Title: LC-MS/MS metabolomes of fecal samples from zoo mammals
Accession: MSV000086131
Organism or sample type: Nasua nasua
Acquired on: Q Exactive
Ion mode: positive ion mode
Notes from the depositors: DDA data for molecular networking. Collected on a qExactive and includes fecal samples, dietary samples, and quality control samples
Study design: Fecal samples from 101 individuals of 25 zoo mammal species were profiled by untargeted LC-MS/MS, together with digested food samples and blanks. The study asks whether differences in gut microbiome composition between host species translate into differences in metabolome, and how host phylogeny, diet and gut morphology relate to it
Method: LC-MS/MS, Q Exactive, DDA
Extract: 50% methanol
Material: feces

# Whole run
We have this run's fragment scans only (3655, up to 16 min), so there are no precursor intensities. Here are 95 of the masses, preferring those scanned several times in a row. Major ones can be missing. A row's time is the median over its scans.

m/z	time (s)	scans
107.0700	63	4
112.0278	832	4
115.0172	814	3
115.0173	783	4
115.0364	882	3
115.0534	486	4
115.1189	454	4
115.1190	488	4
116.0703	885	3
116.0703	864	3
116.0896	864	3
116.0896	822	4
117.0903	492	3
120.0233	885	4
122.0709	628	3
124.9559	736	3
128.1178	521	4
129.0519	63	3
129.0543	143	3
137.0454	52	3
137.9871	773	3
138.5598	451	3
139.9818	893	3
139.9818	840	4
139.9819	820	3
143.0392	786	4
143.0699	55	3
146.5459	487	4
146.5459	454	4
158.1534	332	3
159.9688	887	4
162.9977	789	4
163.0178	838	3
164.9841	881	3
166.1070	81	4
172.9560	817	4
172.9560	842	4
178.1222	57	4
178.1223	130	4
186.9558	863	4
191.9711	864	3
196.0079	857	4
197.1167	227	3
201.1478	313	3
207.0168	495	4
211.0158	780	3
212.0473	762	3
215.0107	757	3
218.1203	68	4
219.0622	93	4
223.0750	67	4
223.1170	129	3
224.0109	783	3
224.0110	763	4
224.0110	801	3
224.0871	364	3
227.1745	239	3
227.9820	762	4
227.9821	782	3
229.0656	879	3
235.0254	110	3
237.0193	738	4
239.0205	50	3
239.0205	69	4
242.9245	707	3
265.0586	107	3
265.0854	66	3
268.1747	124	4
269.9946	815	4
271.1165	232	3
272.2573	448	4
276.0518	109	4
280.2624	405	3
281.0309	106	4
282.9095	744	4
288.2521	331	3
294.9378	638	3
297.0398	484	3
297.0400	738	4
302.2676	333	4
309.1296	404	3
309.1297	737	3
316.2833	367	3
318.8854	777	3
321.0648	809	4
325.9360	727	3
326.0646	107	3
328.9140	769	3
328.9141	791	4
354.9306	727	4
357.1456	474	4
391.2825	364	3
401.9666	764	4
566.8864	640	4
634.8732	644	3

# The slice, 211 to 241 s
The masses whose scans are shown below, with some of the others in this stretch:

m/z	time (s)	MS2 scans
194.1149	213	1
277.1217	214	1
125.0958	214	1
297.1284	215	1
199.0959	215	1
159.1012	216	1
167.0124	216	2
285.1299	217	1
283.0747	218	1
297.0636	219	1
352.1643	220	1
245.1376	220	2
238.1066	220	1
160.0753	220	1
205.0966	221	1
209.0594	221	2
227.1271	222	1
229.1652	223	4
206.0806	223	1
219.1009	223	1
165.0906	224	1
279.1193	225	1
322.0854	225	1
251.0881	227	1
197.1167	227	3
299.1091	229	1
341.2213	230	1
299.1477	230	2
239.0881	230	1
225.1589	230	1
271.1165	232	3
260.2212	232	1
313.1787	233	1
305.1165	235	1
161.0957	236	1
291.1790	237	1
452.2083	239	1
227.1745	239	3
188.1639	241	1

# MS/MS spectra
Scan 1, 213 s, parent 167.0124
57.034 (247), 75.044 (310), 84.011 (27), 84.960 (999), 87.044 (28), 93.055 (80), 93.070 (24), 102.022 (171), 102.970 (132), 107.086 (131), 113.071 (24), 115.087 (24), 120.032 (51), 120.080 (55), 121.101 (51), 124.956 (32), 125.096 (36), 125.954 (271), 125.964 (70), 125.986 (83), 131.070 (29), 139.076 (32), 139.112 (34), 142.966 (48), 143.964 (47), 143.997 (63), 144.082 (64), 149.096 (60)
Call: Likely inorganic or metal-containing ion. A better scan would help confirm this. Estimated probability 0.78.

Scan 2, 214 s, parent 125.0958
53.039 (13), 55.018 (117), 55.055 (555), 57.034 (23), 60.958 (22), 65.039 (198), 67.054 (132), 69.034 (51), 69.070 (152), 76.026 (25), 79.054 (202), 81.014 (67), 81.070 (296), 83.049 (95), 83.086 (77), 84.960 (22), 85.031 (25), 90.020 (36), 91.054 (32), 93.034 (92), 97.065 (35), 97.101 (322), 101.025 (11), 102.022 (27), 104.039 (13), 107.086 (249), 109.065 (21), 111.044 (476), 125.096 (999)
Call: Likely formula C8H12O ([M+H]+, ion C8H13O+). Estimated probability 0.75.
Annotated peaks: 125.096 = C8H13O+ precursor; 107.086 = C8H11+ (H2O lost); 97.101 = C7H13+ (CO lost); 97.065 = C6H9O+ (C2H4 lost); 91.054 = C7H7+; 83.086 = C6H11+ (C2H2O lost); 83.049 = C5H7O+ (C3H6 lost); 81.070 = C6H9+ (C2H4O lost); 79.054 = C6H7+ (C2H6O lost); 69.070 = C5H9+ (C3H4O lost); 69.034 = C4H5O+ (C4H8 lost); 67.054 = C5H7+ (C3H6O lost); 65.039 = C5H5+ (C3H8O lost); 57.034 = C3H5O+ (C5H8 lost); 55.055 = C4H7+ (C4H6O lost); 55.018 = C3H3O+ (C5H10 lost)

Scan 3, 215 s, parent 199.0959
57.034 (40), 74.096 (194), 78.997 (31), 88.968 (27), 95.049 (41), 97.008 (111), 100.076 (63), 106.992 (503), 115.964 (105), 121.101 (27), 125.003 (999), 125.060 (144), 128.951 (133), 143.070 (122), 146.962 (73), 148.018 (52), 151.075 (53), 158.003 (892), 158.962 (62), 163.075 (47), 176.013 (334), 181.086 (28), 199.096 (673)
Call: Best ion formula, uncertain: C10H15O4+. Another ion of the same compound would help confirm this. Some main peaks are unassigned, so the spectrum may be mixed.

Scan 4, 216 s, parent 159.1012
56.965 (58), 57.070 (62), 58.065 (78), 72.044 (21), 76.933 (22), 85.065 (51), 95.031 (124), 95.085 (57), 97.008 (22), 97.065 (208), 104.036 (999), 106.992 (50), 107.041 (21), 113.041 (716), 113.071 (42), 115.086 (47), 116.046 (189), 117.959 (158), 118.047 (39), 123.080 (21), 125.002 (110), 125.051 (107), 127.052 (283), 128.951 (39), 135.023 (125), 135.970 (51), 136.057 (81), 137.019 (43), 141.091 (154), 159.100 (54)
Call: Likely formula C8H14O3 ([M+H]+, ion C8H15O3+). Some main peaks are unassigned, so the spectrum may be mixed.

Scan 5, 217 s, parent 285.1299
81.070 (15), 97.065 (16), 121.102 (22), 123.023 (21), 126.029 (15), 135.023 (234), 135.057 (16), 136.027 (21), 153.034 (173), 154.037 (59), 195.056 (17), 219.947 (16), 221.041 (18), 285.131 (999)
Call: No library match. Candidate ion formulas, none certain: C18H21OS+ 0.31; C12H22NaO6+ 0.15. By mass alone: 97.065 C6H9O+, 81.070 C6H9+.

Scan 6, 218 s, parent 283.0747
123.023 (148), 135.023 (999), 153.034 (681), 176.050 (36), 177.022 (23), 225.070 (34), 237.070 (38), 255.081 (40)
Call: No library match. Candidate ion formulas, none certain: C20H11O2+ 0.80; C17H12FO3+ 0.12.

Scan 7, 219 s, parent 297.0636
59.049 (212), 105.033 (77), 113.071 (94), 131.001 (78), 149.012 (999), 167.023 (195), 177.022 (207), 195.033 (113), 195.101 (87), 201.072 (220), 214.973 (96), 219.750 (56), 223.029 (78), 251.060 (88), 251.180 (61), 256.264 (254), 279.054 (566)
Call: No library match. Formula: undetermined. Neutral losses: H2O to 279.054. By mass alone: 113.071 C5H9N2O+, 59.049 C3H7O+.

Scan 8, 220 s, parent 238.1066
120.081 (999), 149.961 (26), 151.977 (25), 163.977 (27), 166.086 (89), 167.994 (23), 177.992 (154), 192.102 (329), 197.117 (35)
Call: Likely formula C12H15NO4 ([M+H]+, ion C12H16NO4+). Estimated probability 0.98. Likely class: Carboxylic acids and derivatives.
Chance of each structure for C12H15NO4 [M+H]+: N-lactoyl-phenylalanine, CC(O)C(=O)NC(Cc1ccccc1)C(=O)O: 0.27; something else: 0.73
Annotated peaks: 192.102 = C11H14NO2+ (CH2O2 lost); 166.086 = C9H12NO2+ (C3H4O2 lost); 120.081 = C8H10N+

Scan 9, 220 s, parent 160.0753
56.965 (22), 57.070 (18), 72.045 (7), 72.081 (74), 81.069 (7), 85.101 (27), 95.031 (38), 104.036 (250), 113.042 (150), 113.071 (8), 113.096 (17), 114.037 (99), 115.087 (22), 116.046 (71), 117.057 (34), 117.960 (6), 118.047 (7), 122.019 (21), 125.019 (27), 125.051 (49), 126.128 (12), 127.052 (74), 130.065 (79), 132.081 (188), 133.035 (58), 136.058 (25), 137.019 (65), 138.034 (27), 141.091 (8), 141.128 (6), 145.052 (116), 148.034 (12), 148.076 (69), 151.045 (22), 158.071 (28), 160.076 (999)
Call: Composition C10H10NO+; not identified further. A better scan would help confirm this.

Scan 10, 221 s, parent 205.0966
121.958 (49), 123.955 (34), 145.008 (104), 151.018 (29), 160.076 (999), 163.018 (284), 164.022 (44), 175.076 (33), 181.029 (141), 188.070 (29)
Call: Likely formula C11H12N2O2 ([M+H]+, ion C11H13N2O2+). Estimated probability 0.75.
Annotated peaks: 160.076 = C10H10NO+ (CH3NO lost)

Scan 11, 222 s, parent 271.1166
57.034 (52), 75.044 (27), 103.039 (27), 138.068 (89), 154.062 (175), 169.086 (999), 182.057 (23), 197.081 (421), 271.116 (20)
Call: [M+H]+ of C13H18O6; best candidate, uncertain: [2-(3,4,5-trimethoxyphenyl)-1,3-dioxolan-4-yl]methanol, COc1cc(C2OCC(CO)O2)cc(OC)c1OC. Estimated probability 0.56.
Chance of each structure for C13H18O6 [M+H]+: [2-(3,4,5-trimethoxyphenyl)-1,3-dioxolan-4-yl]methanol, COc1cc(C2OCC(CO)O2)cc(OC)c1OC: 0.56; something else: 0.44
Annotated peaks: 271.116 = C13H19O6+ precursor; 197.081 = C10H13O4+ (C3H6O2 lost); 169.086 = C9H13O3+; 154.062 = C8H10O3+•; 57.034 = C3H5O+

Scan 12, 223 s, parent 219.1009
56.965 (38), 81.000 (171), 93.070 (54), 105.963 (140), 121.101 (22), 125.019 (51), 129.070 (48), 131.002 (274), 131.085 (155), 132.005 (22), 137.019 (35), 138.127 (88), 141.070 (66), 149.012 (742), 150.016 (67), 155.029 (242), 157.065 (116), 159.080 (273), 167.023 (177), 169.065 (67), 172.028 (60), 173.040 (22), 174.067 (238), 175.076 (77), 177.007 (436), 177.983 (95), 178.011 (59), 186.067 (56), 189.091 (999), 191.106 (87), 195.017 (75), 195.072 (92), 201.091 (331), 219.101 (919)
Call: Composition C13H15O3+; not identified further.

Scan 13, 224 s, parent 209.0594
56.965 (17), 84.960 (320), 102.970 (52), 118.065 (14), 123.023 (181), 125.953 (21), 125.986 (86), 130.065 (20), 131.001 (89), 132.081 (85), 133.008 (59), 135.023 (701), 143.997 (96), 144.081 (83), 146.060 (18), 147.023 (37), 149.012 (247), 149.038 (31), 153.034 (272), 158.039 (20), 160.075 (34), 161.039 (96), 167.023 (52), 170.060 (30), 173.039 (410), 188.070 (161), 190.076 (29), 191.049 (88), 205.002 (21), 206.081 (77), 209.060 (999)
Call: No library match. Formula: undetermined. Neutral losses: H2O to 191.049, 2 H2O to 173.039. By mass alone: 144.081 C10H10N+, 132.081 C9H10N+.

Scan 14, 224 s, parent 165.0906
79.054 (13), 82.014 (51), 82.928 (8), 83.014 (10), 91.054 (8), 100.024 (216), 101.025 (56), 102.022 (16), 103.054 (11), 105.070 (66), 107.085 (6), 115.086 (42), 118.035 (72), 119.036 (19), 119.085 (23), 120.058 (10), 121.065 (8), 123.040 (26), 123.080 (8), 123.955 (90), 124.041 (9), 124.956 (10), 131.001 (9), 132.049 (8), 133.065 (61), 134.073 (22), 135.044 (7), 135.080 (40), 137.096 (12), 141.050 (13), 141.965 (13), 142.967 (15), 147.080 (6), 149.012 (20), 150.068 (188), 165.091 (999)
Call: Composition C10H13O2+; not identified further. A better scan would help confirm this.

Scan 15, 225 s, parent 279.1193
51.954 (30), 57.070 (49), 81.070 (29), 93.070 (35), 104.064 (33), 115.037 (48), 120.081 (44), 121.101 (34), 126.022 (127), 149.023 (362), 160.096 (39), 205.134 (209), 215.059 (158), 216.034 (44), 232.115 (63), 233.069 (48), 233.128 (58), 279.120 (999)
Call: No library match. Formula: undetermined. By mass alone: 121.101 C9H13+, 93.070 C7H9+, 81.070 C6H9+, 57.070 C4H9+.

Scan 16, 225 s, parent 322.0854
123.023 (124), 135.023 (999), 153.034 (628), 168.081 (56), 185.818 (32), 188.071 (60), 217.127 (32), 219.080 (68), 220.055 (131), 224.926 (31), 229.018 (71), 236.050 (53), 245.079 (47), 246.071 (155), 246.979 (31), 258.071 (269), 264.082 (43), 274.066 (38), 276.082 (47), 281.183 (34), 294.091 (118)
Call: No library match. Formula: undetermined. Neutral losses: CO to 294.091, CH2O2 + H2O to 258.071.

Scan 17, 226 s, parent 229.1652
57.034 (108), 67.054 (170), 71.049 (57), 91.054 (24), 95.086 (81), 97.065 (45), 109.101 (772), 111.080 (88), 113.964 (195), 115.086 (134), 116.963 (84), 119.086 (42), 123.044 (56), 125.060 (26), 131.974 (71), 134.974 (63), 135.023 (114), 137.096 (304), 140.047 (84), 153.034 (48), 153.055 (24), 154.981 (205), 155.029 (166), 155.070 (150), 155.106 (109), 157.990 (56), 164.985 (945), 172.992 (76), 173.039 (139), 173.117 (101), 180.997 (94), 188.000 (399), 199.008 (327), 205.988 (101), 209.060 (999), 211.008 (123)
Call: Composition C10H21N4O2+; not identified further. A better scan would help confirm this. Some main peaks are unassigned, so the spectrum may be mixed.

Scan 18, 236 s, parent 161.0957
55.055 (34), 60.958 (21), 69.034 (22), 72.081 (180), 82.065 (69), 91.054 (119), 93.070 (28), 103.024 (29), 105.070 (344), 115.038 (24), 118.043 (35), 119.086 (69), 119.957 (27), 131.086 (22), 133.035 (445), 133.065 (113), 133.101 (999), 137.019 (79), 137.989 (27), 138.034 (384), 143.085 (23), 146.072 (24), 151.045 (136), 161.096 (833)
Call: Composition C11H13O+; not identified further. Possibly formed in the source. Estimated probability 0.95.
Annotated peaks: 161.096 = C11H13O+ precursor; 133.101 = C10H13+ (CO lost); 133.065 = C9H9O+ (C2H4 lost); 119.086 = C9H11+ (C2H2O lost); 105.070 = C8H9+ (C3H4O lost); 91.054 = C7H7+ (C4H6O lost)

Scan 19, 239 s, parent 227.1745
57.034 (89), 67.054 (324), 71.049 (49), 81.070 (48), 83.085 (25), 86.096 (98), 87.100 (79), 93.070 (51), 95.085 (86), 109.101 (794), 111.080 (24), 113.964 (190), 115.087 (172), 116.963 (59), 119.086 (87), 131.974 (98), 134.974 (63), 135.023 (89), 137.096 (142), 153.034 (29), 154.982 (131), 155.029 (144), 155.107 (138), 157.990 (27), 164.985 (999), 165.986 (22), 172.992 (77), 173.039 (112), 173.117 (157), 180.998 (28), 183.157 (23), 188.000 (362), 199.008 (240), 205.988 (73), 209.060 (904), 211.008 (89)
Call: Composition C12H23N2O2+; not identified further. A better scan would help confirm this. Some main peaks are unassigned, so the spectrum may be mixed.

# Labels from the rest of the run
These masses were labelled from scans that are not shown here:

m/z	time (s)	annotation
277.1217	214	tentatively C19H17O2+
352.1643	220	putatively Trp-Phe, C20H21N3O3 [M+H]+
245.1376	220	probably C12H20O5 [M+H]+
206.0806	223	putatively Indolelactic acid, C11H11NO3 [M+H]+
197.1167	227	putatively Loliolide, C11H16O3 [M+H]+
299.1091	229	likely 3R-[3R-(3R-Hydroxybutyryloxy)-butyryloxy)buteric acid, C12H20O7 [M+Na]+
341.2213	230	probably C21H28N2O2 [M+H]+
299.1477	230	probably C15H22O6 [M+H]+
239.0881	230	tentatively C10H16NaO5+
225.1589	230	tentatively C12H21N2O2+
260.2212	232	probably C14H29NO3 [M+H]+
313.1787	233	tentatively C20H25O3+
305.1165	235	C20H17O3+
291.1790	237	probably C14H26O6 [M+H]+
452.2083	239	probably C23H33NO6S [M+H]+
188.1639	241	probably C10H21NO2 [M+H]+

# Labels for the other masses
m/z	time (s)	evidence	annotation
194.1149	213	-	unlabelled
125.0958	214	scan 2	probably C8H12O [M+H]+
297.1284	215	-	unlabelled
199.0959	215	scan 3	tentatively C10H15O4+ (the spectrum may be mixed)
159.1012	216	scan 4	probably C8H14O3 [M+H]+ (the spectrum may be mixed)
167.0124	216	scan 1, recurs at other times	probably an inorganic or metal-containing ion (perhaps background, or a peak's tail)
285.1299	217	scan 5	unlabelled
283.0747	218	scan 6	unlabelled
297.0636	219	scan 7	unlabelled
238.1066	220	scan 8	probably C12H15NO4 [M+H]+
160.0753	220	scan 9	probably C10H10NO+
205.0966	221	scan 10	probably C11H12N2O2 [M+H]+
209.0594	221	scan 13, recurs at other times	unlabelled (perhaps background, or a peak's tail)
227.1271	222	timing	probably [M+H-H2O]+ of the molecule that gives 245.1376 (C12H20O5)
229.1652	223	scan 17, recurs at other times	probably C10H21N4O2+ (the spectrum may be mixed) (perhaps background, or a peak's tail)
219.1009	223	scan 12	probably C13H15O3+
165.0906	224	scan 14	probably C10H13O2+
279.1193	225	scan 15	unlabelled
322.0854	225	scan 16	unlabelled
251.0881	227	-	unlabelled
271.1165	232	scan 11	tentatively [2-(3,4,5-trimethoxyphenyl)-1,3-dioxolan-4-yl]methanol, C13H18O6 [M+H]+
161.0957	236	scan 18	probably C11H13O+
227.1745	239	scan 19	probably C12H23N2O2+ (the spectrum may be mixed)

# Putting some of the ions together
- At 220 s, 2 masses probably come from one molecule, C12H20O5: 245.1376 [M+H]+ and 227.1271 [M+H-H2O]+.